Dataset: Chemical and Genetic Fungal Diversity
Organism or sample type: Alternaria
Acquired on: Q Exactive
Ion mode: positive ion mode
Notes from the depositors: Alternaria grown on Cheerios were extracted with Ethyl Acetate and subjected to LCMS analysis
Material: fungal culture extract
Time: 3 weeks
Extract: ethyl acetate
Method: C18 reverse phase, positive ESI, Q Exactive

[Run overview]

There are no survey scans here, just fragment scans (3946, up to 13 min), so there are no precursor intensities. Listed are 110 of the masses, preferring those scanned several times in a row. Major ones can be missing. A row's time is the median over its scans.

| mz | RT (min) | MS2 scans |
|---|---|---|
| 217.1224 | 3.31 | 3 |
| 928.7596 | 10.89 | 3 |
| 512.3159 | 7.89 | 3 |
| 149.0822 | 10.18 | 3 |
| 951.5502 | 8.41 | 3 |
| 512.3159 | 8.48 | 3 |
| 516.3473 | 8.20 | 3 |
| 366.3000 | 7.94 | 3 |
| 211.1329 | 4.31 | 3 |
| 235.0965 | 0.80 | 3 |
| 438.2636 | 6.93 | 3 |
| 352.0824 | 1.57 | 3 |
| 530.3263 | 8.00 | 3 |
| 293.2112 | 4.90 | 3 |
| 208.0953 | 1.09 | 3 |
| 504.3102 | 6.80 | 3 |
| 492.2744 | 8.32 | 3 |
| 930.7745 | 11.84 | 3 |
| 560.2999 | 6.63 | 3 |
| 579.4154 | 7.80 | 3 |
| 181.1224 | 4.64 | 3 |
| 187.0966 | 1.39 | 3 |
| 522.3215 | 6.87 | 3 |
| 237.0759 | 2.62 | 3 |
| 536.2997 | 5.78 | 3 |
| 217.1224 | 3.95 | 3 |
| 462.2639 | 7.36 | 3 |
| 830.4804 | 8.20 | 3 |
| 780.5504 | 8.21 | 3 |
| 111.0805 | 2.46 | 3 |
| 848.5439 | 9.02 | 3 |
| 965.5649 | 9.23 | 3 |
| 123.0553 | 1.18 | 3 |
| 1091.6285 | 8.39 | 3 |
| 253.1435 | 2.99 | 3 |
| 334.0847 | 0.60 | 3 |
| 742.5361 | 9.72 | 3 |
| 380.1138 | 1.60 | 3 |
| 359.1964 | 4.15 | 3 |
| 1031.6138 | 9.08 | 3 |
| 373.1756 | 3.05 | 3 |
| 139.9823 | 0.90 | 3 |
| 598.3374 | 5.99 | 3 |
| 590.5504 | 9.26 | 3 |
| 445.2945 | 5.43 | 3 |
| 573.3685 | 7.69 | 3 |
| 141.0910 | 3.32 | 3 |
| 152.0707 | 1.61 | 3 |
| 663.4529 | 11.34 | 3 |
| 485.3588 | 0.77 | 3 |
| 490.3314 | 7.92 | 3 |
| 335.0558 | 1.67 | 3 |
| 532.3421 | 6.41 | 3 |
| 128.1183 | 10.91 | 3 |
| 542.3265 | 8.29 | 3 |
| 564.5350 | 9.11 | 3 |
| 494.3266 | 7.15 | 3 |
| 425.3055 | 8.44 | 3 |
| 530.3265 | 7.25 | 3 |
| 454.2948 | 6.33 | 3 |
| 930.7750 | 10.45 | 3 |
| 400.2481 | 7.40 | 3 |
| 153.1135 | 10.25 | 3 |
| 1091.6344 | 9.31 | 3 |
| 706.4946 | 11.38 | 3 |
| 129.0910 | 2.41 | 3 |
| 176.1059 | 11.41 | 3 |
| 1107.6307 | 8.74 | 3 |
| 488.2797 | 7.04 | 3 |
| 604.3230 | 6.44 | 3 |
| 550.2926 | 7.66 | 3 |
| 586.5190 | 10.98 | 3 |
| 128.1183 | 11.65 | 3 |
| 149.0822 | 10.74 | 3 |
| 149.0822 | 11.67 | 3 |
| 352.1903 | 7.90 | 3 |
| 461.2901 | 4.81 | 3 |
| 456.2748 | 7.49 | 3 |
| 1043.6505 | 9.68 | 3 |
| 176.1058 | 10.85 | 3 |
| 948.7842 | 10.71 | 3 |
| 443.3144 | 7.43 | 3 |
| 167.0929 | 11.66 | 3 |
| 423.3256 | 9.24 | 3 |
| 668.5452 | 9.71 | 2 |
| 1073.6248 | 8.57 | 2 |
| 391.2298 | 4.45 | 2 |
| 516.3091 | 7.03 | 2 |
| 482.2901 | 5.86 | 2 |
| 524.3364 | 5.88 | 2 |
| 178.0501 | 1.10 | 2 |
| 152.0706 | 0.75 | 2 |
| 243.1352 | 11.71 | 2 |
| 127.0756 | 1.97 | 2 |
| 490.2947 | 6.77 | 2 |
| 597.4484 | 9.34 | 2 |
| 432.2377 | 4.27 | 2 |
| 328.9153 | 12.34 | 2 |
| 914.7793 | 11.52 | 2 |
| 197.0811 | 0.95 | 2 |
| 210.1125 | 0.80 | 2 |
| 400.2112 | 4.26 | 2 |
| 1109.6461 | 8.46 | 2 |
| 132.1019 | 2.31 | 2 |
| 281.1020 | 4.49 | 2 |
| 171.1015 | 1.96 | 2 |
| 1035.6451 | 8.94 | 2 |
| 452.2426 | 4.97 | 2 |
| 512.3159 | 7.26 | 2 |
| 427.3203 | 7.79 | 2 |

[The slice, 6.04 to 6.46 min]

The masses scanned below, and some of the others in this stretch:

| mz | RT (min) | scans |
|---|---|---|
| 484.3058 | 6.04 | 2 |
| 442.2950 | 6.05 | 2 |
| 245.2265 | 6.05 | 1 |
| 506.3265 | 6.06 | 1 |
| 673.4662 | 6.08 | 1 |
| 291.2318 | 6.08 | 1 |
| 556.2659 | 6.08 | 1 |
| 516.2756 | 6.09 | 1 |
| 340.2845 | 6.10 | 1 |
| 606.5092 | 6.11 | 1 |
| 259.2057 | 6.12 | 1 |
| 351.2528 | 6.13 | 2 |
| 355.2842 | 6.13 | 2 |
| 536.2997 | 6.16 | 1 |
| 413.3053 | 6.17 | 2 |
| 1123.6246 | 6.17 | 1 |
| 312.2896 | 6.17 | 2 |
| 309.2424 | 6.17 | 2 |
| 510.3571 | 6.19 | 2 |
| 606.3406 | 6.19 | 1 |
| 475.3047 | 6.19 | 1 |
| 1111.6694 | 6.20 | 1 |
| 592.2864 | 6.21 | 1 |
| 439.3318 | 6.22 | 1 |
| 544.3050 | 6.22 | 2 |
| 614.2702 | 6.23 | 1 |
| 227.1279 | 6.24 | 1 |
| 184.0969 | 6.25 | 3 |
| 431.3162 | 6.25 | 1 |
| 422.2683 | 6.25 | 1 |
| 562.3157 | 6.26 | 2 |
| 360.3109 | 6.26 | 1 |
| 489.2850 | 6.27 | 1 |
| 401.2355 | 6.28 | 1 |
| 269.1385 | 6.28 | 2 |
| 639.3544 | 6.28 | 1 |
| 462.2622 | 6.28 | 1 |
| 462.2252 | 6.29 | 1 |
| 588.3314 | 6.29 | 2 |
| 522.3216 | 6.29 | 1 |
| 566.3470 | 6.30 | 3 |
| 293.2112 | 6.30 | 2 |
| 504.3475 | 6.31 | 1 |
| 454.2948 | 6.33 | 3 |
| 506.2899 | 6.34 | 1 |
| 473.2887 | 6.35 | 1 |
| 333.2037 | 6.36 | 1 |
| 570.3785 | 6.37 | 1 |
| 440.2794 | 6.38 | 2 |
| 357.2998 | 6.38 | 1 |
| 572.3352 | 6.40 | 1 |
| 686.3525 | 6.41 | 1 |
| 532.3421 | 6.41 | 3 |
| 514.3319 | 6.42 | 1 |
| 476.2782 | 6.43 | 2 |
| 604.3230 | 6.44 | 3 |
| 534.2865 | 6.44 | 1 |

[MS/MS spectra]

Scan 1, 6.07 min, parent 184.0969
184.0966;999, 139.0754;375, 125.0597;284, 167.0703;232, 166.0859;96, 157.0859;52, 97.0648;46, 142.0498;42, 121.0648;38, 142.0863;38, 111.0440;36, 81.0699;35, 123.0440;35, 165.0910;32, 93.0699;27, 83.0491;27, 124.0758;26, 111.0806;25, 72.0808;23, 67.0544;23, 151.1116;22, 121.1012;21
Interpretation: Ion formula C9H14NO3+; adduct and structure open. Confidence 1.00.
Peaks: 184.0966 = precursor; 167.0703 = C9H11O3+ loss of NH3; 166.0859 = C9H12NO2+ loss of H2O; 157.0859 = C8H13O3+ loss of HCN; 142.0863 = C7H12NO2+ loss of C2H2O; 142.0498 = C6H8NO3+ loss of C3H6; 139.0754 = C8H11O2+ loss of CH3NO; 125.0597 = C7H9O2+ loss of C2H5NO; 124.0758 = C7H10NO+ loss of C2H4O2; 123.0440 = C7H7O2+ loss of C2H7NO; 121.0648 = C8H9O+ loss of CH5NO2; 111.0806 = C7H11O+ loss of C2H3NO2; 111.0440 = C6H7O2+ loss of C3H7NO; 97.0648 = C6H9O+ loss of C3H5NO2; 93.0699 = C7H9+ loss of C2H5NO3; 83.0491 = C5H7O+; 81.0699 = C6H9+; 72.0808 = C4H10N+; 67.0544 = C5H7+

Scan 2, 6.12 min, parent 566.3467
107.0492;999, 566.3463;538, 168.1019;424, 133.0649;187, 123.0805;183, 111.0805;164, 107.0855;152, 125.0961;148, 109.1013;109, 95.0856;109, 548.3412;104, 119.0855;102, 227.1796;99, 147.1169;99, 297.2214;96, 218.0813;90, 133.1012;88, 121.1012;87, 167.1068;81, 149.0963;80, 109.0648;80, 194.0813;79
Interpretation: Ion formula probably C34H48NO6+. Confidence 0.76.
Peaks: 566.3463 = precursor; 297.2214 = C21H29O+; 227.1796 = C17H23+; 218.0813 = C12H12NO3+; 194.0813 = C10H12NO3+; 168.1019 = C9H14NO2+; 167.1068 = C10H15O2+; 149.0963 = C10H13O+; 133.0649 = C9H9O+; 125.0961 = C8H13O+; 123.0805 = C8H11O+; 119.0855 = C9H11+; 111.0805 = C7H11O+; 109.1013 = C8H13+; 109.0648 = C7H9O+; 107.0855 = C8H11+; 107.0492 = C7H7O+; 95.0856 = C7H11+

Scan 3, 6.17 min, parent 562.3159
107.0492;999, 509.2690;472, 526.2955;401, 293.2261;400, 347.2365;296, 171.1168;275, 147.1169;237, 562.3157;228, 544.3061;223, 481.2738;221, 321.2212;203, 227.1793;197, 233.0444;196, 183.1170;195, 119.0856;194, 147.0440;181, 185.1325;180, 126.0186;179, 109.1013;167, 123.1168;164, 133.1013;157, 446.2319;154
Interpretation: Ion formula C34H44NO6+; adduct and structure open. Confidence 0.96.
Peaks: 562.3157 = precursor; 544.3061 = C34H42NO5+ loss of H2O; 526.2955 = C34H40NO4+ loss of 2 H2O; 509.2690 = C34H37O4+ loss of 2 H2O + NH3; 481.2738 = C33H37O3+; 446.2319 = C28H32NO4+; 347.2365 = C25H31O+; 321.2212 = C23H29O+; 293.2261 = C22H29+; 233.0444 = C12H9O5+; 227.1793 = C17H23+; 185.1325 = C14H17+; 183.1170 = C14H15+; 171.1168 = C13H15+; 147.0440 = C9H7O2+; 126.0186 = C5H4NO3+; 123.1168 = C9H15+; 119.0856 = C9H11+; 109.1013 = C8H13+; 107.0492 = C7H7O+

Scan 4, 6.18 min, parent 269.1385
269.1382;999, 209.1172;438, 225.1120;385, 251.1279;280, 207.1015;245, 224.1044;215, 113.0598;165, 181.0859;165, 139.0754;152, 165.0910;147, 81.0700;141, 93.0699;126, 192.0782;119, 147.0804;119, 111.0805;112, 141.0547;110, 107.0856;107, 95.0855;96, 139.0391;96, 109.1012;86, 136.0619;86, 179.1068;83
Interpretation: Ion formula C14H21O5+; adduct and structure open. Confidence 1.00.
Peaks: 269.1382 = precursor; 251.1279 = C14H19O4+ loss of H2O; 225.1120 = C12H17O4+ loss of C2H4O; 224.1044 = C12H16O4+•; 209.1172 = C12H17O3+ loss of C2H4O2; 207.1015 = C12H15O3+ loss of C2H6O2; 192.0782 = C11H12O3+•; 181.0859 = C10H13O3+ loss of C4H8O2; 179.1068 = C11H15O2+ loss of C3H6O3; 165.0910 = C10H13O2+; 147.0804 = C10H11O+; 141.0547 = C7H9O3+; 139.0754 = C8H11O2+; 139.0391 = C7H7O3+; 113.0598 = C6H9O2+; 111.0805 = C7H11O+; 109.1012 = C8H13+; 107.0856 = C8H11+; 95.0855 = C7H11+; 93.0699 = C7H9+; 81.0700 = C6H9+

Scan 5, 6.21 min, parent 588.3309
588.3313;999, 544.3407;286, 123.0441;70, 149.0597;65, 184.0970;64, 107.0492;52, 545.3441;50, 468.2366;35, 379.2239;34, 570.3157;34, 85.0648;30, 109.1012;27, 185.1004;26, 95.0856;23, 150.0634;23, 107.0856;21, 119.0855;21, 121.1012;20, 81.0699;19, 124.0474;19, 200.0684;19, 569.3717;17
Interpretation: Neutral losses: CO2 to 544.3407. By mass alone: 123.0441 C7H7O2+, 119.0855 C9H11+, 109.1012 C8H13+, 107.0856 C8H11+, 107.0492 C7H7O+, 95.0856 C7H11+, 85.0648 C5H9O+, 81.0699 C6H9+. Candidate ion formulas, none certain: C28H50N3O8S+ 0.26.

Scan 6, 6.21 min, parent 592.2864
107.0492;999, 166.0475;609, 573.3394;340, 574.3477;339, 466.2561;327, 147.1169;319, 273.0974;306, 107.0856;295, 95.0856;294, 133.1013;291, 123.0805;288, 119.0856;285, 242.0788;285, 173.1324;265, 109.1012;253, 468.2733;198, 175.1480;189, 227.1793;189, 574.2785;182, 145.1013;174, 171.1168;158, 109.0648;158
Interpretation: By mass alone: 173.1324 C13H17+, 171.1168 C13H15+, 145.1013 C11H13+, 123.0805 C8H11O+, 119.0856 C9H11+, 109.1012 C8H13+, 109.0648 C7H9O+, 107.0856 C8H11+, 107.0492 C7H7O+, 95.0856 C7H11+.

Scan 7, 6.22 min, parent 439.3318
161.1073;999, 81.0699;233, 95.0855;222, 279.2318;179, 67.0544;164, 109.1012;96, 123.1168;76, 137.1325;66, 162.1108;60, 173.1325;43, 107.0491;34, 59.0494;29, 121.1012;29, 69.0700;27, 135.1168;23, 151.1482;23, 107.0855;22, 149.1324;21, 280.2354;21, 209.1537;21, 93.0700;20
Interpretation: Ion formula probably C28H43N2O2+. Confidence 0.50.
Peaks: 279.2318 = C18H31O2+; 173.1325 = C13H17+; 161.1073 = C10H13N2+; 137.1325 = C10H17+; 123.1168 = C9H15+; 109.1012 = C8H13+; 95.0855 = C7H11+; 81.0699 = C6H9+; 67.0544 = C5H7+

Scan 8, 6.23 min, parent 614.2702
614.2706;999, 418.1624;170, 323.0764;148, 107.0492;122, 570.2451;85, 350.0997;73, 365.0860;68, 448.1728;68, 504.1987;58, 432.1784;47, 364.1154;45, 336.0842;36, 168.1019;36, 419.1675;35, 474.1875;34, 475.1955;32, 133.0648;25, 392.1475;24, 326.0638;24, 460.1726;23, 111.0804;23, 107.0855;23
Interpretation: By mass alone: 111.0804 C7H11O+, 107.0855 C8H11+, 107.0492 C7H7O+. Candidate ion formulas, none certain: C31H40N3O10+ 0.10.

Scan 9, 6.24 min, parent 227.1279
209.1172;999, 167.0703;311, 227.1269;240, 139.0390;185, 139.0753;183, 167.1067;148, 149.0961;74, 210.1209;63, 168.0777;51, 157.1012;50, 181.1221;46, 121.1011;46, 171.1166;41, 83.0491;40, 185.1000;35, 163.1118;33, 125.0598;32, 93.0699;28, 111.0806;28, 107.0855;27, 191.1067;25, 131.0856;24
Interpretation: Likely formula C12H18O4 ([M+H]+, ion C12H19O4+). Confidence 0.99. Class: Pyrans.
Peaks: 227.1269 = precursor; 209.1172 = C12H17O3+ loss of H2O; 181.1221 = C11H17O2+ loss of CH2O2; 167.1067 = C10H15O2+ loss of C2H4O2; 167.0703 = C9H11O3+ loss of C3H8O; 149.0961 = C10H13O+ loss of C2H6O3; 139.0753 = C8H11O2+ loss of C4H8O2; 139.0390 = C7H7O3+ loss of C5H12O; 83.0491 = C5H7O+
Possible structures for C12H18O4 [M+H]+ (probability): 31% Scopupyrone, COc1cc(C(C)CC(C)O)oc(=O)c1C; 69% none of these

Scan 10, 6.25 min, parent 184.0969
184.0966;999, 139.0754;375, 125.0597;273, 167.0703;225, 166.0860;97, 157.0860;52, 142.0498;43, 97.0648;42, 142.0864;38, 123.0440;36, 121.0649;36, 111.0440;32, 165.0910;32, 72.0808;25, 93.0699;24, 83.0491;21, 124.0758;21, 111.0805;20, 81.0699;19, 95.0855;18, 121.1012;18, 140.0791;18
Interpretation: Ion formula C9H14NO3+; adduct and structure open. Confidence 1.00.
Peaks: 184.0966 = precursor; 167.0703 = C9H11O3+ loss of NH3; 166.0860 = C9H12NO2+ loss of H2O; 157.0860 = C8H13O3+ loss of HCN; 142.0864 = C7H12NO2+ loss of C2H2O; 142.0498 = C6H8NO3+ loss of C3H6; 139.0754 = C8H11O2+ loss of CH3NO; 125.0597 = C7H9O2+ loss of C2H5NO; 124.0758 = C7H10NO+ loss of C2H4O2; 123.0440 = C7H7O2+ loss of C2H7NO; 121.0649 = C8H9O+ loss of CH5NO2; 111.0805 = C7H11O+ loss of C2H3NO2; 111.0440 = C6H7O2+ loss of C3H7NO; 97.0648 = C6H9O+ loss of C3H5NO2; 95.0855 = C7H11+ loss of C2H3NO3; 93.0699 = C7H9+ loss of C2H5NO3; 83.0491 = C5H7O+; 81.0699 = C6H9+; 72.0808 = C4H10N+

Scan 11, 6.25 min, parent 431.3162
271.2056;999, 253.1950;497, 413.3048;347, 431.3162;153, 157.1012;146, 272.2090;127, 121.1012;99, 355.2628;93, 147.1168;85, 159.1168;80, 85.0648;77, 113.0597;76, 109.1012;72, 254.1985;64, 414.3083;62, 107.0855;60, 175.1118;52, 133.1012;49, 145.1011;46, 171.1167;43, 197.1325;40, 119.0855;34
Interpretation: Ion formula C27H43O4+; adduct and structure open. Confidence 1.00. Class: Steroids and steroid derivatives.
Peaks: 431.3162 = precursor; 413.3048 = C27H41O3+ loss of H2O; 355.2628 = C24H35O2+ loss of C3H8O2; 271.2056 = C19H27O+; 253.1950 = C19H25+; 197.1325 = C15H17+; 175.1118 = C12H15O+; 171.1167 = C13H15+; 159.1168 = C12H15+; 157.1012 = C12H13+; 145.1011 = C11H13+; 113.0597 = C6H9O2+; 109.1012 = C8H13+; 107.0855 = C8H11+; 85.0648 = C5H9O+

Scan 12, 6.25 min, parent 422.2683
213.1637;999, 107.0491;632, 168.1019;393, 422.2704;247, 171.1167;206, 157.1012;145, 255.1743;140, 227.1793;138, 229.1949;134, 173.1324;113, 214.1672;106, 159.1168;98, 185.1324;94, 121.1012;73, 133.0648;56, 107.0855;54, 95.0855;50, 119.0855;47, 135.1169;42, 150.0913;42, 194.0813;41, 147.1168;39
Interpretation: Ion formula probably C27H36NO3+. Another ion of the same compound would help confirm this. Confidence 0.90.
Peaks: 422.2704 = precursor; 255.1743 = C18H23O+; 229.1949 = C17H25+; 227.1793 = C17H23+; 213.1637 = C16H21+; 194.0813 = C10H12NO3+; 185.1324 = C14H17+; 173.1324 = C13H17+; 171.1167 = C13H15+; 168.1019 = C9H14NO2+; 159.1168 = C12H15+; 157.1012 = C12H13+; 150.0913 = C9H12NO+; 133.0648 = C9H9O+; 119.0855 = C9H11+; 107.0855 = C8H11+; 107.0491 = C7H7O+; 95.0855 = C7H11+

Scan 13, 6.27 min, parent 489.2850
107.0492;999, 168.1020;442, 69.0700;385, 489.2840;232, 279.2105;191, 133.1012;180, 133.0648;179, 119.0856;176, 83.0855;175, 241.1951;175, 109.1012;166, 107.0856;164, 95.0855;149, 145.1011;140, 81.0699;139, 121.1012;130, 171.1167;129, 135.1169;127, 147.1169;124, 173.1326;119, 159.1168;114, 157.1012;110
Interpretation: Ion formula probably C28H41O7+. Confidence 0.63.
Peaks: 489.2840 = precursor; 279.2105 = C21H27+; 241.1951 = C18H25+; 173.1326 = C13H17+; 171.1167 = C13H15+; 159.1168 = C12H15+; 157.1012 = C12H13+; 145.1011 = C11H13+; 133.0648 = C9H9O+; 119.0856 = C9H11+; 109.1012 = C8H13+; 107.0856 = C8H11+; 107.0492 = C7H7O+; 95.0855 = C7H11+; 83.0855 = C6H11+; 81.0699 = C6H9+; 69.0700 = C5H9+

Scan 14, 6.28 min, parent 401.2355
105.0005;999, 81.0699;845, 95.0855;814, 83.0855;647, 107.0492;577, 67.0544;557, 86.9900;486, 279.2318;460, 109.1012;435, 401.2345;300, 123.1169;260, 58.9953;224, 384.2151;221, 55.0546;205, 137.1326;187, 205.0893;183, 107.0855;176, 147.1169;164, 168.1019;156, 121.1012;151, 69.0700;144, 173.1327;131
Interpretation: C21H37O5S+ fits the precursor's mass; [M+H]+ of C21H36O5S. Structure not assigned.
Peaks: 401.2345 = precursor; 279.2318 = C18H31O2+; 205.0893 = C9H17O3S+; 173.1327 = C13H17+; 137.1326 = C10H17+; 123.1169 = C9H15+; 109.1012 = C8H13+; 107.0855 = C8H11+; 107.0492 = C7H7O+; 105.0005 = C3H5O2S+; 95.0855 = C7H11+; 86.9900 = C3H3OS+; 83.0855 = C6H11+; 81.0699 = C6H9+; 69.0700 = C5H9+; 67.0544 = C5H7+; 58.9953 = C2H3S+; 55.0546 = C4H7+

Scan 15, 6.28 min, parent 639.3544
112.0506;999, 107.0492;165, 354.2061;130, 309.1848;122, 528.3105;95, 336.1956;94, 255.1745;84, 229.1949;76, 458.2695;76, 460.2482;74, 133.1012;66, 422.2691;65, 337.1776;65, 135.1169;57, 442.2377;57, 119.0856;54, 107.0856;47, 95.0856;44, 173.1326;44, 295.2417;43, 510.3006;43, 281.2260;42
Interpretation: By mass alone: 119.0856 C9H11+, 112.0506 C4H6N3O+, 107.0492 C7H7O+. Candidate ion formulas, none certain: C38H47N4O5+ 0.14.

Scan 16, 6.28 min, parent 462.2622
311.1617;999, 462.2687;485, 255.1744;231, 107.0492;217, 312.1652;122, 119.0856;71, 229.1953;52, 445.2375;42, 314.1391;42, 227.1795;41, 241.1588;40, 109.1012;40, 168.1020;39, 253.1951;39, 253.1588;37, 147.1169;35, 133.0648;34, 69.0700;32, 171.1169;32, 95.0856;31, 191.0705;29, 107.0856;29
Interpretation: Ion formula C27H37NNaO4+; adduct and structure open. Another ion of the same compound would help confirm this. Confidence 0.96.
Peaks: 314.1391 = C18H20NO4+; 311.1617 = C18H24NaO3+; 255.1744 = C18H23O+; 229.1953 = C17H25+; 227.1795 = C17H23+; 119.0856 = C9H11+; 107.0492 = C7H7O+

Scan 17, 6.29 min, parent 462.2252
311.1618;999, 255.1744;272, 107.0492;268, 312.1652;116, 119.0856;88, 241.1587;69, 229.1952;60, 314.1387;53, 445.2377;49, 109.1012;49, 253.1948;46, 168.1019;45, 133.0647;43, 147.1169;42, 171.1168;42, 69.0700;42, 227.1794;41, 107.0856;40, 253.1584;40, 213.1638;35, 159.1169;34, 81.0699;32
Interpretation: Candidate ion formulas, none certain: C21H37NO8P+ 0.74. If C21H37NO8P+: assigned ions: 314.1387 C18H20NO4+, 311.1618 C13H28O6P+, 255.1744 C18H23O+, 253.1948 C19H25+, 241.1587 C17H21O+, 229.1952 C17H25+, 227.1794 C17H23+, 171.1168 C13H15+, 168.1019 C9H14NO2+, 133.0647 C9H9O+, 119.0856 C9H11+, 109.1012 C8H13+, 107.0856 C8H11+, 107.0492 C7H7O+, 69.0700 C5H9+.

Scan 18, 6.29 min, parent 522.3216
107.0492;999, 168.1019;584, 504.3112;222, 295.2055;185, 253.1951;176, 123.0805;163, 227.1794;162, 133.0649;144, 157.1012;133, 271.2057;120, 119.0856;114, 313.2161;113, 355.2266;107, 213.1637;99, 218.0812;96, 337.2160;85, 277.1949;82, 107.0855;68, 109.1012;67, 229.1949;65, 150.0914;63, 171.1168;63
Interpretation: Ion formula C32H44NO5+; adduct and structure open. Confidence 0.93.
Peaks: 504.3112 = C32H42NO4+ loss of H2O; 355.2266 = C23H31O3+; 337.2160 = C23H29O2+; 313.2161 = C21H29O2+; 295.2055 = C21H27O+; 277.1949 = C21H25+; 271.2057 = C19H27O+; 253.1951 = C19H25+; 229.1949 = C17H25+; 227.1794 = C17H23+; 218.0812 = C12H12NO3+; 213.1637 = C16H21+; 171.1168 = C13H15+; 168.1019 = C9H14NO2+; 157.1012 = C12H13+; 150.0914 = C9H12NO+; 133.0649 = C9H9O+; 123.0805 = C8H11O+; 119.0856 = C9H11+; 109.1012 = C8H13+; 107.0855 = C8H11+; 107.0492 = C7H7O+

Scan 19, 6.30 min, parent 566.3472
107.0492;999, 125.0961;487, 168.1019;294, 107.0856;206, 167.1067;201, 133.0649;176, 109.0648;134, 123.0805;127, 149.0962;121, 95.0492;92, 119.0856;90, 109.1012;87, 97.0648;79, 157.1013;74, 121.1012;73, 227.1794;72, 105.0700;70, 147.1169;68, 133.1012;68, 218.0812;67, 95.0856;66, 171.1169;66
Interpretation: Ion formula probably C34H48NO6+. Confidence 0.76.
Peaks: 227.1794 = C17H23+; 218.0812 = C12H12NO3+; 171.1169 = C13H15+; 168.1019 = C9H14NO2+; 167.1067 = C10H15O2+; 157.1013 = C12H13+; 149.0962 = C10H13O+; 133.0649 = C9H9O+; 125.0961 = C8H13O+; 123.0805 = C8H11O+; 119.0856 = C9H11+; 109.1012 = C8H13+; 109.0648 = C7H9O+; 107.0856 = C8H11+; 107.0492 = C7H7O+; 105.0700 = C8H9+; 97.0648 = C6H9O+; 95.0856 = C7H11+; 95.0492 = C6H7O+

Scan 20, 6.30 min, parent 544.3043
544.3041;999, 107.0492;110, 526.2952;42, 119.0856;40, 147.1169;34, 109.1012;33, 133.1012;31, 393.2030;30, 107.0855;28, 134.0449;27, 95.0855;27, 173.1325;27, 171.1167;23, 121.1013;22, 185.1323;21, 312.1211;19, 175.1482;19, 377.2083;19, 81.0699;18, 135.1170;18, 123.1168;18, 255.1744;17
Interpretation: Likely formula C34H41NO5 ([M+H]+, ion C34H42NO5+). Confidence 0.86.
Peaks: 544.3041 = precursor; 526.2952 = C34H40NO4+ loss of H2O; 255.1744 = C18H23O+; 185.1323 = C14H17+; 175.1482 = C13H19+; 173.1325 = C13H17+; 171.1167 = C13H15+; 134.0449 = C4H8NO4+; 123.1168 = C9H15+; 119.0856 = C9H11+; 109.1012 = C8H13+; 107.0855 = C8H11+; 107.0492 = C7H7O+; 95.0855 = C7H11+; 81.0699 = C6H9+
Possible structures for C34H41NO5 [M+H]+ (probability): 11% Phomapyrrolidone C, CC1=CC2(C)C(=C(C)C3C4CC(C)CC(C)C4C4Oc5ccc(cc5)CC5(O)N=C(O)C6(OC56)C(=O)C2C43)C1C; 89% none of these

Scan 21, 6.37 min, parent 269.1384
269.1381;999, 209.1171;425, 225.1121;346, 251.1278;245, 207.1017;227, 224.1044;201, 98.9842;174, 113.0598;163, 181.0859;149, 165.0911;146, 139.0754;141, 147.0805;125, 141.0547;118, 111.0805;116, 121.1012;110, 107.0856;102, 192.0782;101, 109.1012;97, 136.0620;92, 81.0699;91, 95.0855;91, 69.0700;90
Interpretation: Ion formula C14H21O5+; adduct and structure open. Confidence 0.99.
Peaks: 269.1381 = precursor; 251.1278 = C14H19O4+ loss of H2O; 225.1121 = C12H17O4+ loss of C2H4O; 224.1044 = C12H16O4+•; 209.1171 = C12H17O3+ loss of C2H4O2; 207.1017 = C12H15O3+ loss of C2H6O2; 192.0782 = C11H12O3+•; 181.0859 = C10H13O3+ loss of C4H8O2; 165.0911 = C10H13O2+; 147.0805 = C10H11O+; 141.0547 = C7H9O3+; 139.0754 = C8H11O2+; 113.0598 = C6H9O2+; 111.0805 = C7H11O+; 109.1012 = C8H13+; 107.0856 = C8H11+; 95.0855 = C7H11+; 81.0699 = C6H9+; 69.0700 = C5H9+

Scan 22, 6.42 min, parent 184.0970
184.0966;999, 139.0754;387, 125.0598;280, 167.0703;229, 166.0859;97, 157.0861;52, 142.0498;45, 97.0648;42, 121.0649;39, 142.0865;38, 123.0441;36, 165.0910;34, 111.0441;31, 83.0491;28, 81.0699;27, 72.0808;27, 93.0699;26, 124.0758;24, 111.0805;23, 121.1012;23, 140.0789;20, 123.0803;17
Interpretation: Likely formula C9H13NO3 ([M+H]+, ion C9H14NO3+). Confidence 0.91.
Peaks: 184.0966 = precursor; 167.0703 = C9H11O3+ loss of NH3; 166.0859 = C9H12NO2+ loss of H2O; 157.0861 = C8H13O3+ loss of HCN; 142.0865 = C7H12NO2+ loss of C2H2O; 142.0498 = C6H8NO3+ loss of C3H6; 139.0754 = C8H11O2+ loss of CH3NO; 125.0598 = C7H9O2+ loss of C2H5NO; 124.0758 = C7H10NO+ loss of C2H4O2; 123.0803 = C8H11O+ loss of CH3NO2; 123.0441 = C7H7O2+ loss of C2H7NO; 121.0649 = C8H9O+ loss of CH5NO2; 111.0805 = C7H11O+ loss of C2H3NO2; 111.0441 = C6H7O2+ loss of C3H7NO; 97.0648 = C6H9O+ loss of C3H5NO2; 93.0699 = C7H9+ loss of C2H5NO3; 83.0491 = C5H7O+; 81.0699 = C6H9+; 72.0808 = C4H10N+
Possible structures for C9H13NO3 [M+H]+ (probability): 15% 3-Aipta, CC(=O)C1=C(O)C(C(C)C)NC1=O; 85% none of these

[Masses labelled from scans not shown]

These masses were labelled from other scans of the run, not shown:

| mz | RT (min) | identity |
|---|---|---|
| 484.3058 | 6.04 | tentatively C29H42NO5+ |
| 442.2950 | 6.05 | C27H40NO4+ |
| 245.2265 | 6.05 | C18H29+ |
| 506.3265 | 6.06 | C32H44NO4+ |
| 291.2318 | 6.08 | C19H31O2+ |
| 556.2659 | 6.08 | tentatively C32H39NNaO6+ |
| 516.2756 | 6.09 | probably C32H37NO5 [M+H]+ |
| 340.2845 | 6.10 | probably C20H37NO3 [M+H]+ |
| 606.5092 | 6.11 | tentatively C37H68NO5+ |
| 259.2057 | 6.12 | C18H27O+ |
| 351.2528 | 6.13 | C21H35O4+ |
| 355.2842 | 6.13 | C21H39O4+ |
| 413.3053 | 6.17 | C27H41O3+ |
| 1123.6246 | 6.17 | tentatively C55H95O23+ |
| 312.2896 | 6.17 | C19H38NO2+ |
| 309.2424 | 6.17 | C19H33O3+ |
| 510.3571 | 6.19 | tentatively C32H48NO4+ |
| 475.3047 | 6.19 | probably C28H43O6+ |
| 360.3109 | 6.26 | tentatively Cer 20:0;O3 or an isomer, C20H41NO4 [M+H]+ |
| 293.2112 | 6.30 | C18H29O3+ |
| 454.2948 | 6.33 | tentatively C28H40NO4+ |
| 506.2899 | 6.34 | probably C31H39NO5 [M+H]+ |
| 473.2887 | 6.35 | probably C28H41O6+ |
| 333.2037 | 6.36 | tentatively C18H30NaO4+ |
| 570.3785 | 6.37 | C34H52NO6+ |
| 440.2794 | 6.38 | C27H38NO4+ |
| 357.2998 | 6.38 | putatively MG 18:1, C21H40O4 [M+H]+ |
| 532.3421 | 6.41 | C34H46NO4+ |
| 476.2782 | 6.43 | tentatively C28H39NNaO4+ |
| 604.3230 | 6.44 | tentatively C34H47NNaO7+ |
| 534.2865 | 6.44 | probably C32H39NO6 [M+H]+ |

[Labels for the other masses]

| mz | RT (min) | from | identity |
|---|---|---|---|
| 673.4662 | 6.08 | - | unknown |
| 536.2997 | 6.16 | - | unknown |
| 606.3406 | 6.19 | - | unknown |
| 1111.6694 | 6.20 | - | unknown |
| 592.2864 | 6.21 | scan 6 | unknown |
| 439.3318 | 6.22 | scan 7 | tentatively C28H43N2O2+ |
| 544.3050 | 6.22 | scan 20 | probably C34H41NO5 [M+H]+ |
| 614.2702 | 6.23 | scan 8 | unknown |
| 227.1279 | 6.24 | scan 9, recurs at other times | probably C12H18O4 [M+H]+ (perhaps background, or a peak's tail) |
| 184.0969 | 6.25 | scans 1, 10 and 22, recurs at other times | probably C9H13NO3 [M+H]+ (perhaps background, or a peak's tail) |
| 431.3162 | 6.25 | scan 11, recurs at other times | C27H43O4+ (perhaps background, or a peak's tail) |
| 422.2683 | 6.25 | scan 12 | tentatively C27H36NO3+ |
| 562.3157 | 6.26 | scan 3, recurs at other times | C34H44NO6+ (perhaps background, or a peak's tail) |
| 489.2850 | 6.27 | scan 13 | tentatively C28H41O7+ |
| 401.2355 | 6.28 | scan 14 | probably C21H36O5S [M+H]+ |
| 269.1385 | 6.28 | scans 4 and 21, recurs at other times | C14H21O5+ (perhaps background, or a peak's tail) |
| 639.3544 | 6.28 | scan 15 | unknown |
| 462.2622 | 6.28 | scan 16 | probably C27H37NNaO4+ |
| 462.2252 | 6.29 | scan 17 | unknown |
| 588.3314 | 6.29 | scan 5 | unknown |
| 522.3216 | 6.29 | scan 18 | C32H44NO5+ |
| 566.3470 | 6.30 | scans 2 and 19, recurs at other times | tentatively C34H48NO6+ (perhaps background, or a peak's tail) |
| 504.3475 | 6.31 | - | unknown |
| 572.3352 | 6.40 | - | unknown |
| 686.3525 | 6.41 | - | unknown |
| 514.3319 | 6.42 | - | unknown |